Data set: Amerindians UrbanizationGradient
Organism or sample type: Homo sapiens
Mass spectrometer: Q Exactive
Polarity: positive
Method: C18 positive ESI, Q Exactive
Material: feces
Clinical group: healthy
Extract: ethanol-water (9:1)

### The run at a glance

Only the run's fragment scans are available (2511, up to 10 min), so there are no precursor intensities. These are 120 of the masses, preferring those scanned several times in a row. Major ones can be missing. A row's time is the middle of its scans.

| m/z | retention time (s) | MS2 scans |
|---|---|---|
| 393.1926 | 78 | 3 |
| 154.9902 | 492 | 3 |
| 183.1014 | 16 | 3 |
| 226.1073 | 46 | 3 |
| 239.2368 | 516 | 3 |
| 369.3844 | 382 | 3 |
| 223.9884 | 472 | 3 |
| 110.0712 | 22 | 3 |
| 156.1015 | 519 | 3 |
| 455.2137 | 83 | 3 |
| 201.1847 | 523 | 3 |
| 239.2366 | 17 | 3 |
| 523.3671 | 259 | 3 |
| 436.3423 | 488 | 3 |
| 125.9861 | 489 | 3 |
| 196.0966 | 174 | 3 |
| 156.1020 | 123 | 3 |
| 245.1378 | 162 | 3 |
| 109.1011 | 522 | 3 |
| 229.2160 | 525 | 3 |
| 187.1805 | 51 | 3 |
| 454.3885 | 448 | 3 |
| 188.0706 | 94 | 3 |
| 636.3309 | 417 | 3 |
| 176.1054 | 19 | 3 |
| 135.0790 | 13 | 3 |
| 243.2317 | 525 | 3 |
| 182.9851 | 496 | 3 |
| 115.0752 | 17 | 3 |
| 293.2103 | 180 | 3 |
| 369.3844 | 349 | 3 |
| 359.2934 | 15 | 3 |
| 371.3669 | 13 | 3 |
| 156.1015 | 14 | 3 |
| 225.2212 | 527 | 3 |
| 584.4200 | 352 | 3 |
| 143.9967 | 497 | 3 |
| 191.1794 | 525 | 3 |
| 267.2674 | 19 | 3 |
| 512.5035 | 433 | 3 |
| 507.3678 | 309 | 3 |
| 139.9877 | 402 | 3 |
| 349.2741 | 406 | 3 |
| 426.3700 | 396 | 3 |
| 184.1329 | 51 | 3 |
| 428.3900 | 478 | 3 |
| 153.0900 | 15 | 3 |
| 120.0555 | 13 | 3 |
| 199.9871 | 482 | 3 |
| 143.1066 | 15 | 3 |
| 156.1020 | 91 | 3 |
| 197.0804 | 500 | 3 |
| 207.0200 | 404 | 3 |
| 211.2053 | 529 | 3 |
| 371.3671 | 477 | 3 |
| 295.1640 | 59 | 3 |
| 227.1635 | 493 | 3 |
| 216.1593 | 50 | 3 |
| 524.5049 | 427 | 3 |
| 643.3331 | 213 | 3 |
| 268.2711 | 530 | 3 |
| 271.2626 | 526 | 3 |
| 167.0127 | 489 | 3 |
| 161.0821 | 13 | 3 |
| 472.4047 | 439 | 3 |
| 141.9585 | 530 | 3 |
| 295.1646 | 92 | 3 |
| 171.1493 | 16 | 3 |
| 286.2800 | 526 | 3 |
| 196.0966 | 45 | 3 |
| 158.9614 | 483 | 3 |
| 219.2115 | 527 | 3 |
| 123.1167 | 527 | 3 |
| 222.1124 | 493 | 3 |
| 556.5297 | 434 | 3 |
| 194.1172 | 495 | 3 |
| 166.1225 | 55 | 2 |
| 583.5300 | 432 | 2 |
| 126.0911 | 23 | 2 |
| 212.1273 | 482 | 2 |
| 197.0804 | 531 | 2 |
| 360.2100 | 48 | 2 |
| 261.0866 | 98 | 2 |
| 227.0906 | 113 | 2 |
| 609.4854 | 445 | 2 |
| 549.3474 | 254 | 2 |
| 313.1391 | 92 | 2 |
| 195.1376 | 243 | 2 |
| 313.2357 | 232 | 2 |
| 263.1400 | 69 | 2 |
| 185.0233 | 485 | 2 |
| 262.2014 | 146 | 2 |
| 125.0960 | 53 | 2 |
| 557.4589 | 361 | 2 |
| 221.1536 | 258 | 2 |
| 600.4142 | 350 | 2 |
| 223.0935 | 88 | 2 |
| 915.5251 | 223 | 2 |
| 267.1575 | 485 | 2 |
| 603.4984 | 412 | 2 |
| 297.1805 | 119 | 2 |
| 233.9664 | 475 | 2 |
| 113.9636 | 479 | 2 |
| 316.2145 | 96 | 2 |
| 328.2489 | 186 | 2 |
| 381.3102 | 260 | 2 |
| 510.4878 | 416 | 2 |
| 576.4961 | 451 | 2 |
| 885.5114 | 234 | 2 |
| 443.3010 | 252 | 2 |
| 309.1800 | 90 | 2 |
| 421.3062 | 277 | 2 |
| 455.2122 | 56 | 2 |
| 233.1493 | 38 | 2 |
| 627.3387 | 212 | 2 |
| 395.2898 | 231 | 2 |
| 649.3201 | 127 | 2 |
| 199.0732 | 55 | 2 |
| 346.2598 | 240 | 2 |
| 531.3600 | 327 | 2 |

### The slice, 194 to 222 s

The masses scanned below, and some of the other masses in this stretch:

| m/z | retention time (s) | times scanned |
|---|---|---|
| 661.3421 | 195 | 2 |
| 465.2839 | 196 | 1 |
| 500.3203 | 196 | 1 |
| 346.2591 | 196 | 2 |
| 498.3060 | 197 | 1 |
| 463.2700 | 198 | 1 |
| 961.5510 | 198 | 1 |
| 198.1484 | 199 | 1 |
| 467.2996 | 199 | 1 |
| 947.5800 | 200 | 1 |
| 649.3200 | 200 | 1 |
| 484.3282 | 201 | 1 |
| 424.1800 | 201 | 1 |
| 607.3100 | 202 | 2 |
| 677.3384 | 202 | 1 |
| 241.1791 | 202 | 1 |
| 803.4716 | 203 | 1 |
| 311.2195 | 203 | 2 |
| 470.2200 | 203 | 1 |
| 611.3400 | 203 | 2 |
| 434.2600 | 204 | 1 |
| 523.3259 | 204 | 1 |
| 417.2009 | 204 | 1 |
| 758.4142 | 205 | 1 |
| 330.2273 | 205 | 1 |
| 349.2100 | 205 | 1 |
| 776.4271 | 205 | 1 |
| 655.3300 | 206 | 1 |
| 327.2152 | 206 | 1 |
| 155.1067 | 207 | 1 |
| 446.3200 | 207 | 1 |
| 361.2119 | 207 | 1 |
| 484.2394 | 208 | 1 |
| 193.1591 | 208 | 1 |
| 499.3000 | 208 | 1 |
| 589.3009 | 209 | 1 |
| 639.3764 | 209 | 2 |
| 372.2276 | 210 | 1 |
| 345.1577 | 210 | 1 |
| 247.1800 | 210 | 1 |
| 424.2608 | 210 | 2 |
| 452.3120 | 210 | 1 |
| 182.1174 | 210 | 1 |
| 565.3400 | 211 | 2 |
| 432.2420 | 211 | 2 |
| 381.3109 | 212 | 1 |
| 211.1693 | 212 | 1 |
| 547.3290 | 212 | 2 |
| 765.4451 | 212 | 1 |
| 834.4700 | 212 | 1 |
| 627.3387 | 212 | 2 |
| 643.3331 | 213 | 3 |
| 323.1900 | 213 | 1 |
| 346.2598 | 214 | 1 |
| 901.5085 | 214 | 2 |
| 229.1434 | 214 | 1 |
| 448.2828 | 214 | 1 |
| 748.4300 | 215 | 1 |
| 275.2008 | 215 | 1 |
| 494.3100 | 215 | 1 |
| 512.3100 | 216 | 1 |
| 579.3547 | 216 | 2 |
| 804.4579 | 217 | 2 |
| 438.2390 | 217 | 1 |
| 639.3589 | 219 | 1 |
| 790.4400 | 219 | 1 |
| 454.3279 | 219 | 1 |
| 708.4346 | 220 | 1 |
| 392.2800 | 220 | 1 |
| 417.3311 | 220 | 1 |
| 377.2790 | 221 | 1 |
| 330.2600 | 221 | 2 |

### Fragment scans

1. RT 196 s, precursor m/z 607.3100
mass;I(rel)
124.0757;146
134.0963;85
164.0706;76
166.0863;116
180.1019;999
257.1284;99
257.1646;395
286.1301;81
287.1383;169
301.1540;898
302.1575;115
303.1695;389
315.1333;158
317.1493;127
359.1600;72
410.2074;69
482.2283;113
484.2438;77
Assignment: C33H43N4O7+; most likely C33H42N4O7 as [M+H]+. No structure assigned.
Annotated peaks:
- 484.2438 C26H34N3O6+
- 482.2283 C26H32N3O6+
- 410.2074 C23H28N3O4+
- 359.1600 C19H23N2O5+
- 317.1493 C17H21N2O4+
- 315.1333 C17H19N2O4+
- 303.1695 C17H23N2O3+
- 301.1540 C17H21N2O3+
- 287.1383 C16H19N2O3+
- 286.1301 C13H20NO6+
- 257.1646 C16H21N2O+
- 257.1284 C15H17N2O2+
- 180.1019 C10H14NO2+
- 166.0863 C9H12NO2+
- 164.0706 C9H10NO2+
- 134.0963 C9H12N+
- 124.0757 C7H10NO+

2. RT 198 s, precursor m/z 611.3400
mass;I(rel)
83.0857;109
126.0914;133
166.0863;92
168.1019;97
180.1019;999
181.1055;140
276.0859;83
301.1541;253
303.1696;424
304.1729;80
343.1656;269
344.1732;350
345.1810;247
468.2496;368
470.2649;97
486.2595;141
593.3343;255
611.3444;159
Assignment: C33H47N4O7+; most likely C33H46N4O7 as [M+H]+. No structure assigned. Likely class: Tetrapyrroles and derivatives.
Annotated peaks:
- 611.3444 precursor
- 593.3343 C33H45N4O6+ (H2O lost)
- 486.2595 C26H36N3O6+
- 470.2649 C26H36N3O5+
- 468.2496 C26H34N3O5+
- 345.1810 C19H25N2O4+
- 343.1656 C19H23N2O4+
- 303.1696 C17H23N2O3+
- 301.1541 C17H21N2O3+
- 276.0859 C14H14NO5+
- 180.1019 C10H14NO2+
- 168.1019 C9H14NO2+
- 166.0863 C9H12NO2+
- 126.0914 C7H12NO+
- 83.0857 C6H11+

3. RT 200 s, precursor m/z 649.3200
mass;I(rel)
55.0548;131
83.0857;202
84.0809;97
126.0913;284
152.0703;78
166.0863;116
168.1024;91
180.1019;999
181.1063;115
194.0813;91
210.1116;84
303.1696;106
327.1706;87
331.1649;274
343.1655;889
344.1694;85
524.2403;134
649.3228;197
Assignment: By mass alone: 84.0809 C5H10N+, 83.0857 C6H11+, 55.0548 C4H7+.

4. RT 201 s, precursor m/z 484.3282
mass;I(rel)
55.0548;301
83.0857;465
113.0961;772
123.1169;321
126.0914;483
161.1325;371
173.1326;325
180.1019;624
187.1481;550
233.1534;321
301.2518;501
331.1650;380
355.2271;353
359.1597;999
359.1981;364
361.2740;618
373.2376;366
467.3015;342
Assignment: Best ion formula, uncertain: C26H46NO7+.
Annotated peaks:
- 467.3015 C26H43O7+ (NH3 lost)
- 373.2376 C23H33O4+
- 361.2740 C23H37O3+
- 355.2271 C23H31O3+
- 331.1650 C15H25NO7+•
- 301.2518 C21H33O+
- 233.1534 C15H21O2+
- 187.1481 C14H19+
- 180.1019 C10H14NO2+
- 173.1326 C13H17+
- 161.1325 C12H17+
- 123.1169 C9H15+
- 113.0961 C7H13O+
- 83.0857 C6H11+
- 55.0548 C4H7+

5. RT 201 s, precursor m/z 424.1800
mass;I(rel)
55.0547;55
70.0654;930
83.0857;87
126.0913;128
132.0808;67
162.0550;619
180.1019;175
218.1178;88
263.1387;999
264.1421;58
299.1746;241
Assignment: By mass alone: 132.0808 C9H10N+, 83.0857 C6H11+, 70.0654 C4H8N+, 55.0547 C4H7+.

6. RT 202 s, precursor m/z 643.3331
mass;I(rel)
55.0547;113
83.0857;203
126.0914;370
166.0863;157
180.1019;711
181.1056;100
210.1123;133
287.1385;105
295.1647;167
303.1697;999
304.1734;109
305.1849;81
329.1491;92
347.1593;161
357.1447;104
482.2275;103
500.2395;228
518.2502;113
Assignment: C33H47N4O9+; most likely C33H46N4O9 as [M+H]+. No structure assigned.
Annotated peaks:
- 482.2275 C26H32N3O6+
- 357.1447 C19H21N2O5+
- 347.1593 C18H23N2O5+
- 329.1491 C18H21N2O4+
- 305.1849 C17H25N2O3+
- 303.1697 C17H23N2O3+
- 295.1647 C15H23N2O4+
- 287.1385 C16H19N2O3+
- 210.1123 C11H16NO3+
- 180.1019 C10H14NO2+
- 166.0863 C9H12NO2+
- 126.0914 C7H12NO+
- 83.0857 C6H11+
- 55.0547 C4H7+

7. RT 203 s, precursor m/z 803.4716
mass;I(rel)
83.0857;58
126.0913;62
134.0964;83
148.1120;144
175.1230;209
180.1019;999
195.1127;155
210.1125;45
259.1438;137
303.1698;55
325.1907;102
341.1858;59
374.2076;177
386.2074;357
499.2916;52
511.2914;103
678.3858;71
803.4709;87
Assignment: By mass alone: 148.1120 C10H14N+, 134.0964 C9H12N+, 83.0857 C6H11+.

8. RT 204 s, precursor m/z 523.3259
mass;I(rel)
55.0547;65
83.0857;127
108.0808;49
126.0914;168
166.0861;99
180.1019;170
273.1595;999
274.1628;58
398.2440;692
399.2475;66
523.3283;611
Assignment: By mass alone: 83.0857 C6H11+, 55.0547 C4H7+.

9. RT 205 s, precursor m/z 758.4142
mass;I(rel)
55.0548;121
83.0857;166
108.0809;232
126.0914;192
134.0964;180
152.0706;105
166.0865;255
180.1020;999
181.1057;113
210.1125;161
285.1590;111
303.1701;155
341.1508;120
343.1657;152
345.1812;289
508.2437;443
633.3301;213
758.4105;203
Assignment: By mass alone: 134.0964 C9H12N+, 108.0809 C7H10N+, 83.0857 C6H11+, 55.0548 C4H7+.

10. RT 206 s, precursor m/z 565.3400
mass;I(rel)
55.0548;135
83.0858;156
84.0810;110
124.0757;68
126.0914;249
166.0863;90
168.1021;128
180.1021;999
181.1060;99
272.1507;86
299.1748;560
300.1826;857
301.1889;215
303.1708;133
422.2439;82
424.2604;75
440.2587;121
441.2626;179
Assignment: By mass alone: 84.0810 C5H10N+, 83.0858 C6H11+, 55.0548 C4H7+.

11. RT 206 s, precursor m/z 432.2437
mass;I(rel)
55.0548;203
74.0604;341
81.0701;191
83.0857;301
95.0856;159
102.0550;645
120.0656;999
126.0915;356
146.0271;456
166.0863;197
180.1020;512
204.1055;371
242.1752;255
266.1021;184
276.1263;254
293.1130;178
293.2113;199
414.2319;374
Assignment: Best ion formula, uncertain: C21H38NO6S+. This scan alone may not settle the call.
Annotated peaks:
- 414.2319 C21H36NO5S+ (H2O lost)
- 293.2113 C18H29O3+
- 276.1263 C12H22NO4S+
- 242.1752 C13H24NO3+
- 204.1055 C9H18NO2S+
- 180.1020 C10H14NO2+
- 166.0863 C9H12NO2+
- 146.0271 C5H8NO2S+
- 126.0915 C7H12NO+
- 120.0656 C4H10NO3+
- 102.0550 C4H8NO2+
- 95.0856 C7H11+
- 83.0857 C6H11+
- 81.0701 C6H9+
- 74.0604 C3H8NO+
- 55.0548 C4H7+

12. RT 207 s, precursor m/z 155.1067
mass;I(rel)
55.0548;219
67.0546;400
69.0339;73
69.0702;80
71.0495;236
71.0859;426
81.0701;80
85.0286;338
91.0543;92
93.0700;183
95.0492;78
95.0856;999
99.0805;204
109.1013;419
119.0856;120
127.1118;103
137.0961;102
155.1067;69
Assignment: Ion formula C9H15O2+; adduct and structure open.
Annotated peaks:
- 155.1067 precursor
- 137.0961 C9H13O+ (H2O lost)
- 127.1118 C8H15O+ (CO lost)
- 119.0856 C9H11+ (2 H2O lost)
- 109.1013 C8H13+ (CH2O2 lost)
- 99.0805 C6H11O+ (C3H4O lost)
- 95.0856 C7H11+ (C2H4O2 lost)
- 95.0492 C6H7O+ (C3H8O lost)
- 93.0700 C7H9+ (C2H6O2 lost)
- 91.0543 C7H7+
- 85.0286 C4H5O2+ (C5H10 lost)
- 81.0701 C6H9+ (C3H6O2 lost)
- 71.0859 C5H11+ (C4H4O2 lost)
- 71.0495 C4H7O+ (C5H8O lost)
- 69.0702 C5H9+ (C4H6O2 lost)
- 69.0339 C4H5O+ (C5H10O lost)
- 67.0546 C5H7+ (C4H8O2 lost)
- 55.0548 C4H7+

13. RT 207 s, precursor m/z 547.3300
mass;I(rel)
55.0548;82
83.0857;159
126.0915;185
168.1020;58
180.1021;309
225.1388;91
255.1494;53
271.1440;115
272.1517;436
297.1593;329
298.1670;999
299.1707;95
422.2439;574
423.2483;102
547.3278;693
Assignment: Best ion formula, uncertain: C32H43N4O4+. This scan alone may not settle the call.
Annotated peaks:
- 547.3278 precursor
- 422.2439 C25H32N3O3+
- 298.1670 C18H22N2O2+•
- 297.1593 C18H21N2O2+
- 272.1517 C16H20N2O2+•
- 271.1440 C16H19N2O2+
- 255.1494 C16H19N2O+
- 225.1388 C15H17N2+
- 180.1021 C10H14NO2+
- 168.1020 C9H14NO2+
- 126.0915 C7H12NO+
- 83.0857 C6H11+
- 55.0548 C4H7+

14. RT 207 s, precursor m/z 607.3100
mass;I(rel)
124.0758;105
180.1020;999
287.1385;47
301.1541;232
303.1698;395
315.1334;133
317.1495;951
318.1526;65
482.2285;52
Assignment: C33H43N4O7+; most likely C33H42N4O7 as [M+H]+. No structure assigned. Likely class: Tetrapyrroles and derivatives.
Annotated peaks:
- 482.2285 C26H32N3O6+
- 317.1495 C17H21N2O4+
- 315.1334 C17H19N2O4+
- 303.1698 C17H23N2O3+
- 301.1541 C17H21N2O3+
- 287.1385 C16H19N2O3+
- 180.1020 C10H14NO2+
- 124.0758 C7H10NO+

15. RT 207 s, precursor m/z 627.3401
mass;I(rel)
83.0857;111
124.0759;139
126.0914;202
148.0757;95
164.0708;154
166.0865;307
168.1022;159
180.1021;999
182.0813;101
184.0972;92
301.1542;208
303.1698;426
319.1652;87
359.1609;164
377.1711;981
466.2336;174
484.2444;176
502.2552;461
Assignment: C33H47N4O8+; most likely C33H46N4O8 as [M+H]+. No structure assigned.
Annotated peaks:
- 484.2444 C26H34N3O6+
- 466.2336 C26H32N3O5+
- 377.1711 C19H25N2O6+
- 359.1609 C19H23N2O5+
- 319.1652 C17H23N2O4+
- 303.1698 C17H23N2O3+
- 301.1542 C17H21N2O3+
- 184.0972 C9H14NO3+
- 182.0813 C9H12NO3+
- 180.1021 C10H14NO2+
- 168.1022 C9H14NO2+
- 166.0865 C9H12NO2+
- 164.0708 C9H10NO2+
- 148.0757 C9H10NO+
- 126.0914 C7H12NO+
- 124.0759 C7H10NO+
- 83.0857 C6H11+

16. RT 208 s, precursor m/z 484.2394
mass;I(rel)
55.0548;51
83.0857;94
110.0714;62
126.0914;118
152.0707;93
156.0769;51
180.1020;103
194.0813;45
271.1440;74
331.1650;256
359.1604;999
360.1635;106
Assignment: Ion formula C26H34N3O6+; adduct and structure open. Likely class: Tetrapyrroles and derivatives.
Annotated peaks:
- 359.1604 C19H23N2O5+
- 331.1650 C18H23N2O4+
- 271.1440 C16H19N2O2+
- 194.0813 C10H12NO3+
- 180.1020 C10H14NO2+
- 156.0769 C6H10N3O2+
- 152.0707 C8H10NO2+
- 126.0914 C7H12NO+
- 110.0714 C5H8N3+
- 83.0857 C6H11+
- 55.0548 C4H7+

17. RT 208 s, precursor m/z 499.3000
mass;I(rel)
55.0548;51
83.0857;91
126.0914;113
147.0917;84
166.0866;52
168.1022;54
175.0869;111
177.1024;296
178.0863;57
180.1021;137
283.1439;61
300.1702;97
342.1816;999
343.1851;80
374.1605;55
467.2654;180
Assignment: Best ion formula, uncertain: C28H44NaO6+. The call may need more than this one scan.
Annotated peaks:
- 342.1816 C19H27NaO4+•
- 83.0857 C6H11+
- 55.0548 C4H7+

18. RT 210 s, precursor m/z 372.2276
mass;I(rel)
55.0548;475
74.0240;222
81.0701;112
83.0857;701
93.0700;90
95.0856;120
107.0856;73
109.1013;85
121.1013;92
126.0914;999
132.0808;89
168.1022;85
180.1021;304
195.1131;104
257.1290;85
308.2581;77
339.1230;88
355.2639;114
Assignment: Candidate ion formulas, none certain: C21H30N3O3+, score 0.28. By mass alone: 132.0808 C9H10N+, 109.1013 C8H13+, 107.0856 C8H11+, 95.0856 C7H11+, 93.0700 C7H9+, 83.0857 C6H11+, 81.0701 C6H9+, 74.0240 C2H4NO2+, 55.0548 C4H7+.

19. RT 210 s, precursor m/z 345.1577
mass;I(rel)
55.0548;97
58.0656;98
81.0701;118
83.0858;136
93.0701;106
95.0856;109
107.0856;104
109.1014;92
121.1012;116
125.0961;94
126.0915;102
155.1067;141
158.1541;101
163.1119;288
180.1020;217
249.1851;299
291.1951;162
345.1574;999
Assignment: By mass alone: 109.1014 C8H13+, 107.0856 C8H11+, 95.0856 C7H11+, 93.0701 C7H9+, 83.0858 C6H11+, 81.0701 C6H9+, 58.0656 C3H8N+, 55.0548 C4H7+.

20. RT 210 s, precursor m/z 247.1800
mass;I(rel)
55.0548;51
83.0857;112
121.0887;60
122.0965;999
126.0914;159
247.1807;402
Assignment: Ion formula C15H23N2O+; adduct and structure open.
Annotated peaks:
- 247.1807 precursor
- 126.0914 C7H12NO+
- 122.0965 C8H12N+
- 83.0857 C6H11+
- 55.0548 C4H7+

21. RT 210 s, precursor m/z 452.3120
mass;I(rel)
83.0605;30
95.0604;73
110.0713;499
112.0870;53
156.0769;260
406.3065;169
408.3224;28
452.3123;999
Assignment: C24H42N3O5+; most likely C24H41N3O5 as [M+H]+. No structure assigned.
Chance of each structure for C24H41N3O5 [M+H]+:
- 0.09 O=C(O)CCCCCCCCCCCCCCCCC(=O)NC(Cc1cnc[nH]1)C(=O)O (in silico)
- 0.05 O=C(CCCCCCCC1OC1CCCCCCCCO)NC(Cc1cnc[nH]1)C(=O)O (in silico)
- 0.86 something else
Annotated peaks:
- 452.3123 precursor
- 408.3224 C23H42N3O3+ (CO2 lost)
- 406.3065 C23H40N3O3+ (CH2O2 lost)
- 156.0769 C6H10N3O2+
- 112.0870 C5H10N3+
- 110.0713 C5H8N3+
- 95.0604 C5H7N2+
- 83.0605 C4H7N2+

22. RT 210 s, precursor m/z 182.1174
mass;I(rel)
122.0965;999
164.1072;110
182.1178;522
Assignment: Ion formula C10H16NO2+; adduct and structure open.
Annotated peaks:
- 182.1178 precursor
- 164.1072 C10H14NO+ (H2O lost)
- 122.0965 C8H12N+ (C2H4O2 lost)

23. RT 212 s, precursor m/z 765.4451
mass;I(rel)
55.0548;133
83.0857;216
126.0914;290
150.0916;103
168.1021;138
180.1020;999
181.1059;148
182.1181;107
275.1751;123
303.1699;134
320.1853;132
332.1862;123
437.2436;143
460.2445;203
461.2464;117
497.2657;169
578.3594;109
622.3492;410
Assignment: By mass alone: 83.0857 C6H11+, 55.0548 C4H7+.

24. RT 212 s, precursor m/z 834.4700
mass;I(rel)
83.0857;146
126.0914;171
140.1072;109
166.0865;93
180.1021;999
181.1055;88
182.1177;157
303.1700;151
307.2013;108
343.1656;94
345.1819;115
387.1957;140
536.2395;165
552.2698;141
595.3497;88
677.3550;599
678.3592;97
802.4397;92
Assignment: By mass alone: 83.0857 C6H11+.

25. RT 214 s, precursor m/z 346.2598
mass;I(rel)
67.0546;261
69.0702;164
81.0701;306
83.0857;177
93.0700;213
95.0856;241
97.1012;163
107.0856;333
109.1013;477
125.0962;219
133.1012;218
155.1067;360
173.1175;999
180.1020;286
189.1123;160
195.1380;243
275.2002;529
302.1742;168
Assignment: Ion formula C18H36NO5+; adduct and structure open.
Annotated peaks:
- 275.2002 C18H27O2+
- 189.1123 C9H17O4+
- 180.1020 C10H14NO2+
- 173.1175 C9H17O3+
- 155.1067 C9H15O2+
- 133.1012 C10H13+
- 125.0962 C8H13O+
- 109.1013 C8H13+
- 107.0856 C8H11+
- 97.1012 C7H13+
- 95.0856 C7H11+
- 93.0700 C7H9+
- 83.0857 C6H11+
- 81.0701 C6H9+
- 69.0702 C5H9+
- 67.0546 C5H7+

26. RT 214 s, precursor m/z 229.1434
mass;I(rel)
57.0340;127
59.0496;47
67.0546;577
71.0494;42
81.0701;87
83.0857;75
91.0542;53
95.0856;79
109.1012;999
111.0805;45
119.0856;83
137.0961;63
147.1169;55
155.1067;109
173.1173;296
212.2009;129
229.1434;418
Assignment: C12H21O4+; most likely C12H20O4 as [M+H]+. No structure assigned.
Annotated peaks:
- 229.1434 precursor
- 173.1173 C9H17O3+ (C3H4O lost)
- 155.1067 C9H15O2+ (C3H6O2 lost)
- 147.1169 C11H15+
- 137.0961 C9H13O+ (C3H8O3 lost)
- 119.0856 C9H11+
- 111.0805 C7H11O+
- 109.1012 C8H13+
- 95.0856 C7H11+
- 91.0542 C7H7+
- 83.0857 C6H11+
- 81.0701 C6H9+
- 71.0494 C4H7O+
- 67.0546 C5H7+
- 59.0496 C3H7O+
- 57.0340 C3H5O+

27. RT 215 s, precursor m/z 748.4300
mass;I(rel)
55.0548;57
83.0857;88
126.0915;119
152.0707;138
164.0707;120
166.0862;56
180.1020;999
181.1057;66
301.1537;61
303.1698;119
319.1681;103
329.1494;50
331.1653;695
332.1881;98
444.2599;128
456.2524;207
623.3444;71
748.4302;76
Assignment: By mass alone: 83.0857 C6H11+, 55.0548 C4H7+.

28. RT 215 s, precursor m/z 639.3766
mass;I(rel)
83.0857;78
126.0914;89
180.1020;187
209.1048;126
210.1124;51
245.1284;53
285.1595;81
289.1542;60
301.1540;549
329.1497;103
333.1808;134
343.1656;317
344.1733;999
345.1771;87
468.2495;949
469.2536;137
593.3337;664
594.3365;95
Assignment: Best ion formula, uncertain: C35H51N4O7+.
Annotated peaks:
- 593.3337 C33H45N4O6+ (C2H6O lost)
- 468.2495 C26H34N3O5+
- 343.1656 C19H23N2O4+
- 333.1808 C18H25N2O4+
- 329.1497 C18H21N2O4+
- 301.1540 C17H21N2O3+
- 289.1542 C16H21N2O3+
- 285.1595 C17H21N2O2+
- 245.1284 C14H17N2O2+
- 210.1124 C11H16NO3+
- 180.1020 C10H14NO2+
- 126.0914 C7H12NO+
- 83.0857 C6H11+

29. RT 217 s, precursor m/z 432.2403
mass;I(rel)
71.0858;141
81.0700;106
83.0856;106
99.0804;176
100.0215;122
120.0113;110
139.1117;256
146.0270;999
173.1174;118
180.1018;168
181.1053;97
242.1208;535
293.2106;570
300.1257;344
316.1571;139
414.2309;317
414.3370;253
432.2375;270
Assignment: C21H38NO6S+; most likely C21H37NO6S as [M+H]+. No structure assigned.
Annotated peaks:
- 432.2375 precursor
- 414.2309 C21H36NO5S+ (H2O lost)
- 316.1571 C15H26NO4S+
- 300.1257 C14H22NO4S+
- 293.2106 C18H29O3+
- 242.1208 C12H20NO2S+
- 181.1053 C11H17S+
- 180.1018 C10H14NO2+
- 173.1174 C9H17O3+
- 146.0270 C5H8NO2S+
- 139.1117 C9H15O+
- 120.0113 C3H6NO2S+
- 100.0215 C4H6NS+
- 99.0804 C6H11O+
- 83.0856 C6H11+
- 81.0700 C6H9+
- 71.0858 C5H11+

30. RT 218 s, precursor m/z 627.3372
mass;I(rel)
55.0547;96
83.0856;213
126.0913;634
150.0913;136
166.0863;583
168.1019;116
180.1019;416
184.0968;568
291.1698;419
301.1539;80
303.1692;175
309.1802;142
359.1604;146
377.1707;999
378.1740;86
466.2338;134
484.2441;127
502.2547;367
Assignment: C33H47N4O8+; most likely C33H46N4O8 as [M+H]+. No structure assigned.
Annotated peaks:
- 502.2547 C26H36N3O7+
- 484.2441 C26H34N3O6+
- 466.2338 C26H32N3O5+
- 377.1707 C19H25N2O6+
- 359.1604 C19H23N2O5+
- 309.1802 C16H25N2O4+
- 303.1692 C17H23N2O3+
- 301.1539 C17H21N2O3+
- 291.1698 C16H23N2O3+
- 184.0968 C9H14NO3+
- 180.1019 C10H14NO2+
- 168.1019 C9H14NO2+
- 166.0863 C9H12NO2+
- 150.0913 C9H12NO+
- 126.0913 C7H12NO+
- 83.0856 C6H11+
- 55.0547 C4H7+

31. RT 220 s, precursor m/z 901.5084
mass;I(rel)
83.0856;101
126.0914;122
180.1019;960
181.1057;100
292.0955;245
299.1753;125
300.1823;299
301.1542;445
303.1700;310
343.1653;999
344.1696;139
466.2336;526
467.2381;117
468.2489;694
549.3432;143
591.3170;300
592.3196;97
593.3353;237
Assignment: By mass alone: 83.0856 C6H11+.

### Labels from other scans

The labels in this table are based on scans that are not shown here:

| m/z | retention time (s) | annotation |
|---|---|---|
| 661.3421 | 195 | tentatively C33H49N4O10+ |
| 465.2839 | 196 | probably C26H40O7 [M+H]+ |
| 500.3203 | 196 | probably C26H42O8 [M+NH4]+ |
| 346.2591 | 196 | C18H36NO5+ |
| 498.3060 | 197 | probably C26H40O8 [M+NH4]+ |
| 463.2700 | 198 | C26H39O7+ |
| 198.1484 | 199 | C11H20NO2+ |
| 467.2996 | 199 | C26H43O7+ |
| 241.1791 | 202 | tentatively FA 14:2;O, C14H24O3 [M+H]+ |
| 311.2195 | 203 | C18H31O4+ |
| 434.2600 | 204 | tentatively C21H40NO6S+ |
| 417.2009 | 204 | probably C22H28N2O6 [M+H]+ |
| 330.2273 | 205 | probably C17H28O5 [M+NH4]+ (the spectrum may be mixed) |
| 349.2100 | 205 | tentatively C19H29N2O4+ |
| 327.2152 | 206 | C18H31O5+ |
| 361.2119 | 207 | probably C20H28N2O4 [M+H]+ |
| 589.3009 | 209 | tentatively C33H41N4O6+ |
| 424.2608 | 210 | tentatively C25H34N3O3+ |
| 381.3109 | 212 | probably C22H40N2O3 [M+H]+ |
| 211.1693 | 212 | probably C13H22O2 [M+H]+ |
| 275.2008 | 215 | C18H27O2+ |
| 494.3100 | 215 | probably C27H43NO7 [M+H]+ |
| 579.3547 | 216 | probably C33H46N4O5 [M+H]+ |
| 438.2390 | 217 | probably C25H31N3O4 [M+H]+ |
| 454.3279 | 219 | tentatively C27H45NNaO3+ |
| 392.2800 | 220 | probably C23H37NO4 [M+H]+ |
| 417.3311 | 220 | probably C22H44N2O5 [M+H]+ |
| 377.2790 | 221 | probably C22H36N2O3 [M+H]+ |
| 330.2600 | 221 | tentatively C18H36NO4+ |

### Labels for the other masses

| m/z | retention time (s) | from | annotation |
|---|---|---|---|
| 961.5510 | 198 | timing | probably [2M+H]+ of the molecule that gives 498.3060 (C26H40O8) |
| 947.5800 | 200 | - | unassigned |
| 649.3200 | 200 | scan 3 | unassigned |
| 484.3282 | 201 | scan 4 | tentatively C26H46NO7+ |
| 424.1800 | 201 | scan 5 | unassigned |
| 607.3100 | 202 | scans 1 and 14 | probably C33H42N4O7 [M+H]+ |
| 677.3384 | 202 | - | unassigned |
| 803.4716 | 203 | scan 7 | unassigned |
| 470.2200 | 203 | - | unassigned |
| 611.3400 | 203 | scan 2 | probably C33H46N4O7 [M+H]+ |
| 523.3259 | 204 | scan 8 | unassigned |
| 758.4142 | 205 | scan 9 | unassigned |
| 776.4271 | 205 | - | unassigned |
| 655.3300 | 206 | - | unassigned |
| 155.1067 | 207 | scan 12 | C9H15O2+ |
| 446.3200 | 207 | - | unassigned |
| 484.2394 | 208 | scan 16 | C26H34N3O6+ |
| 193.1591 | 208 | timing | probably [M+H-H2O]+ of the molecule that gives 211.1693 (C13H22O2) |
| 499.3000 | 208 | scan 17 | tentatively C28H44NaO6+ |
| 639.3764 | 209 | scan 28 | tentatively C35H51N4O7+ |
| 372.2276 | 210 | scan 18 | unassigned |
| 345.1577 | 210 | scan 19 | unassigned |
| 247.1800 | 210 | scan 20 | C15H23N2O+ |
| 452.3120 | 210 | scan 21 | probably C24H41N3O5 [M+H]+ |
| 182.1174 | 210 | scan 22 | C10H16NO2+ |
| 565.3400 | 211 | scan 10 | unassigned |
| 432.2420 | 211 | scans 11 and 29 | probably C21H37NO6S [M+H]+ |
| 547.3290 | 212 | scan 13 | tentatively C32H43N4O4+ |
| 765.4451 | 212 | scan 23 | unassigned |
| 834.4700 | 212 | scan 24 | unassigned |
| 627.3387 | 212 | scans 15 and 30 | probably C33H46N4O8 [M+H]+ |
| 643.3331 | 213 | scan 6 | probably C33H46N4O9 [M+H]+ |
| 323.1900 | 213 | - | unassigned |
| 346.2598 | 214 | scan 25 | C18H36NO5+ |
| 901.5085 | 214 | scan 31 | unassigned |
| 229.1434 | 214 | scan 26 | probably C12H20O4 [M+H]+ |
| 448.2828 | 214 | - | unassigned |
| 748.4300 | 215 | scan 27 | unassigned |
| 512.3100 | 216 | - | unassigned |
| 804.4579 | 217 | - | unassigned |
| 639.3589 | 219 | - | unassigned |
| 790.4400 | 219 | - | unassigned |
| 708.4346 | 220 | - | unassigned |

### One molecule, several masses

- At 197 s, 2 masses probably come from one molecule, C26H40O8: 498.3060 [M+NH4]+ and 961.5510 [2M+H]+.
- At 212 s, 2 masses probably come from one molecule, C13H22O2: 211.1693 [M+H]+ and 193.1591 [M+H-H2O]+.